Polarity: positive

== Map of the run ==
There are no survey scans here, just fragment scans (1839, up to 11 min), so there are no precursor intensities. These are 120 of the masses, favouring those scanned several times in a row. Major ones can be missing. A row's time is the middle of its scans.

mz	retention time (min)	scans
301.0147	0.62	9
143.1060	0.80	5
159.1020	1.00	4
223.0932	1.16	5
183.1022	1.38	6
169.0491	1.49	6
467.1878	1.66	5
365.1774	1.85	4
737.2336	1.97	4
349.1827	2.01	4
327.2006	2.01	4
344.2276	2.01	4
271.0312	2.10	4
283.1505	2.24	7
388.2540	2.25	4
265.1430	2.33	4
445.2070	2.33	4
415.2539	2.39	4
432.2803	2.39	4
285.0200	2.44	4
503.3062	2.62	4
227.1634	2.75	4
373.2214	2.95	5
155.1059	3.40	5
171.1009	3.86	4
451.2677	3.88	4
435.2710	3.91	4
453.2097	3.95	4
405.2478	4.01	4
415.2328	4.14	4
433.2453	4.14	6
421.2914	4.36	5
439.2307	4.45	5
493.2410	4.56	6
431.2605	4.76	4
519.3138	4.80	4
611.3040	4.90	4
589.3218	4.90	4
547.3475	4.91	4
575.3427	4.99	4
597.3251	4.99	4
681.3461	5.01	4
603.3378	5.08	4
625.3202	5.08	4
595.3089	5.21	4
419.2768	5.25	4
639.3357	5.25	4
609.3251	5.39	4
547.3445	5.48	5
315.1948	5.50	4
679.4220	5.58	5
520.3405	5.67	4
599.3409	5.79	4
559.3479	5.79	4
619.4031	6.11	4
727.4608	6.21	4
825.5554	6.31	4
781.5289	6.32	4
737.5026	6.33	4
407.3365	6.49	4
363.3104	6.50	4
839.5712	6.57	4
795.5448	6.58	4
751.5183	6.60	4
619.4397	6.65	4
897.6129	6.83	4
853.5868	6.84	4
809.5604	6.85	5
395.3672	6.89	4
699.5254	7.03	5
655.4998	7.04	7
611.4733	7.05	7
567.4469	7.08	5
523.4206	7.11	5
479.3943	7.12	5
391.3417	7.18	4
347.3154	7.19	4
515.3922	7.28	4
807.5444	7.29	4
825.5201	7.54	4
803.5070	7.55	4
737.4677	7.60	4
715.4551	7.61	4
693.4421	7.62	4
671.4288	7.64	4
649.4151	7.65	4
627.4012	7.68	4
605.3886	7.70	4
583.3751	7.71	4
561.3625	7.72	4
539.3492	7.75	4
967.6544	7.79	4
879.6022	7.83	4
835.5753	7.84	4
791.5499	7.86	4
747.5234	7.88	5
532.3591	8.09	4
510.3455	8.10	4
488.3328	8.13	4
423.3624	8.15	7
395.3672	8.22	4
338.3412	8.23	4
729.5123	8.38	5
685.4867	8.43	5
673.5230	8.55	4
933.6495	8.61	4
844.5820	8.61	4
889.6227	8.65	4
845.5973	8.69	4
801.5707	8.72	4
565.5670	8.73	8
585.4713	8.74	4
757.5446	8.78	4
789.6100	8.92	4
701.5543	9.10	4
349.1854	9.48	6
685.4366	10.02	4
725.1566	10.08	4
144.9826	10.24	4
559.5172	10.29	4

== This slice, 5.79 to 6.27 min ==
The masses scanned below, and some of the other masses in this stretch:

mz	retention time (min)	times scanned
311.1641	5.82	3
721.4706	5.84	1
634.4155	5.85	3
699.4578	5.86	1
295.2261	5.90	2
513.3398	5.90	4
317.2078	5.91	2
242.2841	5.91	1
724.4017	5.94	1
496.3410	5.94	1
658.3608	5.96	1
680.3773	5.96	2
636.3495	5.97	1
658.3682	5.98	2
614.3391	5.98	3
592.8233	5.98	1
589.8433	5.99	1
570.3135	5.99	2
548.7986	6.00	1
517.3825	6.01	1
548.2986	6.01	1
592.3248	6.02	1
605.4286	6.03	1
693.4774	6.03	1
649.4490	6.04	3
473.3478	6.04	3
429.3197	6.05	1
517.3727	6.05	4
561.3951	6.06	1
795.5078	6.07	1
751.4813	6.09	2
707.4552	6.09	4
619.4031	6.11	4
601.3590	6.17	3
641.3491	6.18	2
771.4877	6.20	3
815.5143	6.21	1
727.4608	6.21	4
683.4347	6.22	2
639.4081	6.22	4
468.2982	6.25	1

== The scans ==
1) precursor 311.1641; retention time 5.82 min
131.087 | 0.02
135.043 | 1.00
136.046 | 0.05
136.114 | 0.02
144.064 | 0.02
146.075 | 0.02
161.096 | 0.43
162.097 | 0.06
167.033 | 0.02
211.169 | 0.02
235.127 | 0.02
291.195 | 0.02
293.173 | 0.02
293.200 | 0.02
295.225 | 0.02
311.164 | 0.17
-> [M+H]+ of C20H22O3; best candidate, uncertain: Avobenzone, COc1ccc(C(=O)CC(=O)c2ccc(C(C)(C)C)cc2)cc1. A better scan would help confirm this. Confidence 0.54.
Assigned peaks: 135.043 = C8H7O2+; 161.096 = C11H13O+; 311.164 = C20H23O3+ (precursor)
Possible structures for C20H22O3 [M+H]+ (probability): Avobenzone, COc1ccc(C(=O)CC(=O)c2ccc(C(C)(C)C)cc2)cc1: 0.54; other: 0.46

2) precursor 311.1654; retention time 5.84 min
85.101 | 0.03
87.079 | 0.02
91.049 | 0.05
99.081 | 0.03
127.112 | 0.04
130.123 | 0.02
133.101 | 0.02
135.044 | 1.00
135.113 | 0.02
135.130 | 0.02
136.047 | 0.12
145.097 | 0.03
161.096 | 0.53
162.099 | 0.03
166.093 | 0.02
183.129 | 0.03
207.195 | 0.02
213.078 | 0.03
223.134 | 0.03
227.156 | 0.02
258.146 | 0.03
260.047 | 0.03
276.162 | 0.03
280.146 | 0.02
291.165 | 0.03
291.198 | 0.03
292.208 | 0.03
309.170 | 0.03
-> [M+H]+ of C20H22O3; best candidate, uncertain: Avobenzone, COc1ccc(C(=O)CC(=O)c2ccc(C(C)(C)C)cc2)cc1. A better scan would help confirm this. Confidence 0.54.
Assigned peaks: 135.044 = C8H7O2+; 161.096 = C11H13O+
Possible structures for C20H22O3 [M+H]+ (probability): Avobenzone, COc1ccc(C(=O)CC(=O)c2ccc(C(C)(C)C)cc2)cc1: 0.54; other: 0.46

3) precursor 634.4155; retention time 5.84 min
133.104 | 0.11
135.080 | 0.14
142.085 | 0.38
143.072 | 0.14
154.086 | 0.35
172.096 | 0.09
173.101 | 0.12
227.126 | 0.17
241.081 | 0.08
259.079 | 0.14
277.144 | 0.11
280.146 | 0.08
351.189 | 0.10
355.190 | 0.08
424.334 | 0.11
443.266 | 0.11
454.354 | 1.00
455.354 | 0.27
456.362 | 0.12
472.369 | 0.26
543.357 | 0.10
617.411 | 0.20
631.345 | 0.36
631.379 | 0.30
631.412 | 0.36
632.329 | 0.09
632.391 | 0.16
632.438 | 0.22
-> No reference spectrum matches. Formula: undetermined. Small ions: 154.086 C8H12NO2+, 135.080 C9H11O+.

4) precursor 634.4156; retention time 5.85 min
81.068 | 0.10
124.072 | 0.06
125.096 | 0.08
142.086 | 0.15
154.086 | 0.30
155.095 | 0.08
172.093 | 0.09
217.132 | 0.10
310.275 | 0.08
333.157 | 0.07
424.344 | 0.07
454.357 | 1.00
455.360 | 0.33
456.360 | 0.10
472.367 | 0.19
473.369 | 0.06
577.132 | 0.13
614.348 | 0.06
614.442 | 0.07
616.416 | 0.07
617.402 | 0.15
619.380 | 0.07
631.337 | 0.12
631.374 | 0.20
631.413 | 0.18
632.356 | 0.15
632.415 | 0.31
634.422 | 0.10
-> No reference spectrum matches. Formula: undetermined. Small ions: 154.086 C8H12NO2+, 142.086 C7H12NO2+, 125.096 C8H13O+.

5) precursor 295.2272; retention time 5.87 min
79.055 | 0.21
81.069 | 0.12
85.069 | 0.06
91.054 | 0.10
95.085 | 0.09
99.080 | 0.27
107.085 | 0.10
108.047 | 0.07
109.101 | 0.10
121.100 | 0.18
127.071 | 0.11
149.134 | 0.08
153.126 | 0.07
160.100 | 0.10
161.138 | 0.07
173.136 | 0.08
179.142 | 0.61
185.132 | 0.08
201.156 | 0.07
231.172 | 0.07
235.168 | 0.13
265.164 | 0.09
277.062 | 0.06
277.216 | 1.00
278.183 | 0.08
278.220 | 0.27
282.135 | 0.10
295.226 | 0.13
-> C18H31O3+; most likely C18H30O3 as [M+H]+. No structure assigned. Confidence 0.78.
Assigned peaks: 79.055 = C6H7+; 81.069 = C6H9+; 91.054 = C7H7+; 95.085 = C7H11+; 99.080 = C6H11O+; 107.085 = C8H11+; 109.101 = C8H13+; 121.100 = C9H13+; 153.126 = C10H17O+; 179.142 = C12H19O+; 235.168 = C15H23O2+ loss of C3H8O; 277.216 = C18H29O2+ loss of H2O; 295.226 = C18H31O3+ (precursor)

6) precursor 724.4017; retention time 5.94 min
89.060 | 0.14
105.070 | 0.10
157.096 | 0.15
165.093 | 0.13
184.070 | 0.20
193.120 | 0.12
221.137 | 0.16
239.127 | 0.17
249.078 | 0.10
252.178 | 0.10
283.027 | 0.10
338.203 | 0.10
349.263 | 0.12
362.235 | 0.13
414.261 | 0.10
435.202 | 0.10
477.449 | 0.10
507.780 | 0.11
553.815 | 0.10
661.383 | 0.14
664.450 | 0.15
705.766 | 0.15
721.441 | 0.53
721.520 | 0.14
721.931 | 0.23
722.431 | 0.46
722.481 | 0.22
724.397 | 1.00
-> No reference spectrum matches. Formula: undetermined. Small ions: 89.060 C4H9O2+. Commonly read as 89.060 (polyethylene glycol unit), though other structures fit.

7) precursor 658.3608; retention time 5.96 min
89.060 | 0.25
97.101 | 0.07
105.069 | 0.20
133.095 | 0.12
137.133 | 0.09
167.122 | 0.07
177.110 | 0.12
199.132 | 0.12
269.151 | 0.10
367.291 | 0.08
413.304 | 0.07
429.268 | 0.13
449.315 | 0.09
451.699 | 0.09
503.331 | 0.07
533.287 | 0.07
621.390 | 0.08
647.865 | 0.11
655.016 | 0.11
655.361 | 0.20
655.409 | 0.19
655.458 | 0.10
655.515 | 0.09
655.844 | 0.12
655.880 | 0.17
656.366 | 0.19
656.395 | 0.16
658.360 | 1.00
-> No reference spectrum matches. Formula: undetermined. Small ions: 105.069 C8H9+, 97.101 C7H13+.

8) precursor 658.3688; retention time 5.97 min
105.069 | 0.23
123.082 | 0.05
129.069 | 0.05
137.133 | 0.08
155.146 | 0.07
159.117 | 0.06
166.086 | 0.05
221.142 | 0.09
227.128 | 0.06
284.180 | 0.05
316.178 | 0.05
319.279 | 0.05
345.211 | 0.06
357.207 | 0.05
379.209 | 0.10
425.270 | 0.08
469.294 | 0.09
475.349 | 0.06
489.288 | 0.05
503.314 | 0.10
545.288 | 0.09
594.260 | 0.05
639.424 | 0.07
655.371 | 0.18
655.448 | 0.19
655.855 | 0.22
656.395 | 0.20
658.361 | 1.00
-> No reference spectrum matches. Formula: undetermined. Small ions: 129.069 C10H9+, 105.069 C8H9+.

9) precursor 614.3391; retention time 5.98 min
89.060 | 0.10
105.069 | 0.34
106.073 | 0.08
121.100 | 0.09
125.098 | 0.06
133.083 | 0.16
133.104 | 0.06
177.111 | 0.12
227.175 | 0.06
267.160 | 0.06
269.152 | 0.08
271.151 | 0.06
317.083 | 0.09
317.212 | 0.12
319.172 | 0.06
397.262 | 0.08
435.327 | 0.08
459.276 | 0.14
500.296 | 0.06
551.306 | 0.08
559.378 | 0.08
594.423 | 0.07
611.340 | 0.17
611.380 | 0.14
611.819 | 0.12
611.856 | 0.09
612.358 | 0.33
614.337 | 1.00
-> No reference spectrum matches. Formula: undetermined. Small ions: 121.100 C9H13+, 105.069 C8H9+, 89.060 C4H9O2+. Commonly read as 89.060 (polyethylene glycol unit), though other structures fit.

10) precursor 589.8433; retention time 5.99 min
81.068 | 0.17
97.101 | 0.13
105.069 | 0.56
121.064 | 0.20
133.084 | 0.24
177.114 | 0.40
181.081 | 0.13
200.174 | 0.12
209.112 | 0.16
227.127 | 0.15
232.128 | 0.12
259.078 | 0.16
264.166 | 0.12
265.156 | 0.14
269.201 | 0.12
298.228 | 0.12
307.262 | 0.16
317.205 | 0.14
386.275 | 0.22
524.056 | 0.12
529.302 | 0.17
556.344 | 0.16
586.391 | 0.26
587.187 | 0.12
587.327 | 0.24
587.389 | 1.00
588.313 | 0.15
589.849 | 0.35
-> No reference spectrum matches. Formula: undetermined. Small ions: 105.069 C8H9+, 97.101 C7H13+.

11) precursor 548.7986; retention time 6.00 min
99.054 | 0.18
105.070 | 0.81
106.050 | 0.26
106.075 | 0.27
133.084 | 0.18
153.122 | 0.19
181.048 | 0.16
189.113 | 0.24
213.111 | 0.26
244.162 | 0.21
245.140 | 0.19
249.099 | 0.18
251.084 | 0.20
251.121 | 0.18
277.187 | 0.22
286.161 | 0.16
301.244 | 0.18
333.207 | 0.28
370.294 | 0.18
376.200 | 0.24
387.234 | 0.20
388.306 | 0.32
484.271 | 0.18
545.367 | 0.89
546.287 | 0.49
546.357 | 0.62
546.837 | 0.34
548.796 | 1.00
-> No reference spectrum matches. Formula: undetermined. Small ions: 106.050 C3H8NO3+, 99.054 C4H7N2O+.

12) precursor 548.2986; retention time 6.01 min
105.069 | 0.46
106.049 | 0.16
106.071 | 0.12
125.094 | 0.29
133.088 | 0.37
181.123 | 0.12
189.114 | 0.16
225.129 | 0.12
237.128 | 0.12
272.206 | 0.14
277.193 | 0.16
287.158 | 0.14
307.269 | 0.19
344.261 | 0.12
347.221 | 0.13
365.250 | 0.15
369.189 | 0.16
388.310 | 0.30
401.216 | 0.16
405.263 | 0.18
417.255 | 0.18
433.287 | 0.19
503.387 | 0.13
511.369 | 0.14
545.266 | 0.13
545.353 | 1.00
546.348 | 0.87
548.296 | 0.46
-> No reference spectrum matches. Formula: undetermined. Small ions: 106.049 C3H8NO3+, 105.069 C8H9+.

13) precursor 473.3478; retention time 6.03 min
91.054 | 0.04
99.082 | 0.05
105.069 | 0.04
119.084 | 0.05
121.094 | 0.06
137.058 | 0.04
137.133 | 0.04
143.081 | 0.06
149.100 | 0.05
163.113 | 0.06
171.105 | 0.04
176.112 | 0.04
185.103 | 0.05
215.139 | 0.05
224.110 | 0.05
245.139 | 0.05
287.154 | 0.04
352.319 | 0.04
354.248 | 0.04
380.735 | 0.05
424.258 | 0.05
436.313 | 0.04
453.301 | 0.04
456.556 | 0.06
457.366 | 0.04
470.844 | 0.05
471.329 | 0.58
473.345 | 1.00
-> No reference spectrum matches. Formula: undetermined. Small ions: 143.081 C6H11N2O2+, 105.069 C8H9+, 91.054 C7H7+.

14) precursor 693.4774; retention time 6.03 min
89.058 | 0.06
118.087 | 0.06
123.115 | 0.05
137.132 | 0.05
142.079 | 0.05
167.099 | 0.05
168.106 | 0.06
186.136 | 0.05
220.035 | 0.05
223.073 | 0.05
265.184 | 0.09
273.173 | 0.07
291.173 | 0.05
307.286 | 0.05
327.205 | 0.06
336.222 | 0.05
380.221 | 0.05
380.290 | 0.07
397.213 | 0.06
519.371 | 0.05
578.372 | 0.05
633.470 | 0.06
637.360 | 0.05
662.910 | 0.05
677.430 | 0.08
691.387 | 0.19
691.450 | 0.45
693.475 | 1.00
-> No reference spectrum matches. Formula: undetermined. Small ions: 137.132 C10H17+.

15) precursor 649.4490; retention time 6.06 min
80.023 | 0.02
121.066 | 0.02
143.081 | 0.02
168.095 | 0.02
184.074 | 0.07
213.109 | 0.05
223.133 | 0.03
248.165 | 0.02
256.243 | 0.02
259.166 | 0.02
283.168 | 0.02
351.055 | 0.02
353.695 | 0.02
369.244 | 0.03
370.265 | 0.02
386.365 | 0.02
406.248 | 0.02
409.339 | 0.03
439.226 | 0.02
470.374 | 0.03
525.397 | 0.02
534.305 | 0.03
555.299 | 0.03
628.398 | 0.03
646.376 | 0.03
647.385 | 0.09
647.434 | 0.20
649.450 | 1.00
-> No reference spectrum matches. Formula: undetermined. Small ions: 143.081 C6H11N2O2+, 80.023 C3H2N3+.

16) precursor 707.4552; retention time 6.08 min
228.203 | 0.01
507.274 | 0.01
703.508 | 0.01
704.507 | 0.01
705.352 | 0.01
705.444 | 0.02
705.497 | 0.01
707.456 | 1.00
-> Tentative composition C34H68NaO13+. A better scan would help confirm this.

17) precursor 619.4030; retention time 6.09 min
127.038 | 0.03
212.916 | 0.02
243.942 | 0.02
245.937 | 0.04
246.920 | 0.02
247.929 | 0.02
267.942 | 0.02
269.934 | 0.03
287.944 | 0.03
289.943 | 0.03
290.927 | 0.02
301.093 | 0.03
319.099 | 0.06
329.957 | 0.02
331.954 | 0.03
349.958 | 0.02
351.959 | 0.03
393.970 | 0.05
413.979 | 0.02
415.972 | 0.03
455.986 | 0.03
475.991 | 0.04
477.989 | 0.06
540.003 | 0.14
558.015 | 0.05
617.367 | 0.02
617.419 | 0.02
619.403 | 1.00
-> Tentative composition C30H60NaO11+. A better scan would help confirm this.

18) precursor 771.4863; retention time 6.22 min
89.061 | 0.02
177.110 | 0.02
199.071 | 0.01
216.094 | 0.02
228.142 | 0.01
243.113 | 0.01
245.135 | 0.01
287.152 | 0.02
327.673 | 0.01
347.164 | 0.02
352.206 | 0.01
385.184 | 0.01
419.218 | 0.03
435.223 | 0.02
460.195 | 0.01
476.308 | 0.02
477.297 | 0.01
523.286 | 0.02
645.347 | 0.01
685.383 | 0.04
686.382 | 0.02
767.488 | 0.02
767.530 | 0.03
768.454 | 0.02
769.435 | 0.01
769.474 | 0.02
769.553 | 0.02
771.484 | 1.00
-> Tentative composition C41H71O13+. A better scan would help confirm this.

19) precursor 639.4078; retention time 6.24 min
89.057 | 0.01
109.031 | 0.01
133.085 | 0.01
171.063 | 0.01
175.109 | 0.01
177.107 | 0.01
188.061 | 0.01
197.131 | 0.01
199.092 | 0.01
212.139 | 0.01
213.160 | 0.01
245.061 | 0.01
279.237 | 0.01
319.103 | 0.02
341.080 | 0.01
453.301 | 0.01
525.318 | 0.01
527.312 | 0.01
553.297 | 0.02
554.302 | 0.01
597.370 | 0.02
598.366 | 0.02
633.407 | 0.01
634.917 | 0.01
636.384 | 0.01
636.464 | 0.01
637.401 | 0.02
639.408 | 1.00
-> Tentative composition C33H60NaO10+. A better scan would help confirm this.

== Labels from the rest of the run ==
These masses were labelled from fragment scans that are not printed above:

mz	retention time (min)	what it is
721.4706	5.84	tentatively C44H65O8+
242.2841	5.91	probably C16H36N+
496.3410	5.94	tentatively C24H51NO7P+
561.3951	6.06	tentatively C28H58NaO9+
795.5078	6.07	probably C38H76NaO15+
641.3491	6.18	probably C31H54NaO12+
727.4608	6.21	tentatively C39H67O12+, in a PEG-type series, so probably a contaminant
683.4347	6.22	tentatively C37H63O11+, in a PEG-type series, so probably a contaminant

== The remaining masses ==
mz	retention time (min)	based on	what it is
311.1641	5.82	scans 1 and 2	tentatively Avobenzone, C20H22O3 [M+H]+
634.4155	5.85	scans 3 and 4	unknown
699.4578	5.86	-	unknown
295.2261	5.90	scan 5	probably C18H30O3 [M+H]+
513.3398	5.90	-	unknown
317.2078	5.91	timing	probably [M+Na]+ of the molecule that gives 295.2261 (C18H30O3)
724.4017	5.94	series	probably an ethoxylated polymer, one of a series 44.026 Da apart in neutral mass
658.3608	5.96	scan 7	unknown
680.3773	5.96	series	probably an ethoxylated polymer, one of a series 44.026 Da apart in neutral mass
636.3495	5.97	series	probably an ethoxylated polymer, one of a series 44.026 Da apart in neutral mass
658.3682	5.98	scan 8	unknown
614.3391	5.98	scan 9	unknown
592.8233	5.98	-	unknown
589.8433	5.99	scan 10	unknown
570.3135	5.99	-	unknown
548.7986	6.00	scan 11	unknown
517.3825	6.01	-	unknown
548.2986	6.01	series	probably an ethoxylated polymer, one of a series 44.026 Da apart in neutral mass
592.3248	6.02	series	probably an ethoxylated polymer, one of a series 44.026 Da apart in neutral mass
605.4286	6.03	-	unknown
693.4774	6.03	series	probably an ethoxylated polymer, one of a series 44.026 Da apart in neutral mass
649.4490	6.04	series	probably an ethoxylated polymer, one of a series 44.026 Da apart in neutral mass
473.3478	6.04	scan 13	unknown
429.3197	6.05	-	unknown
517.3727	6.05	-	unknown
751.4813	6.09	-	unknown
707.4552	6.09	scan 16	tentatively C34H68NaO13+
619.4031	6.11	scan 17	tentatively C30H60NaO11+
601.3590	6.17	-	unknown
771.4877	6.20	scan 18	tentatively C41H71O13+, in a PEG-type series, so probably a contaminant
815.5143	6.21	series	probably an ethoxylated polymer, one of a series 44.026 Da apart in neutral mass
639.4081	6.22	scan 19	tentatively C33H60NaO10+, in a PEG-type series, so probably a contaminant
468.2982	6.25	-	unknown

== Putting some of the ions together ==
- At 5.90 min, 2 masses probably come from one molecule, C18H30O3: 295.2261 [M+H]+ and 317.2078 [M+Na]+.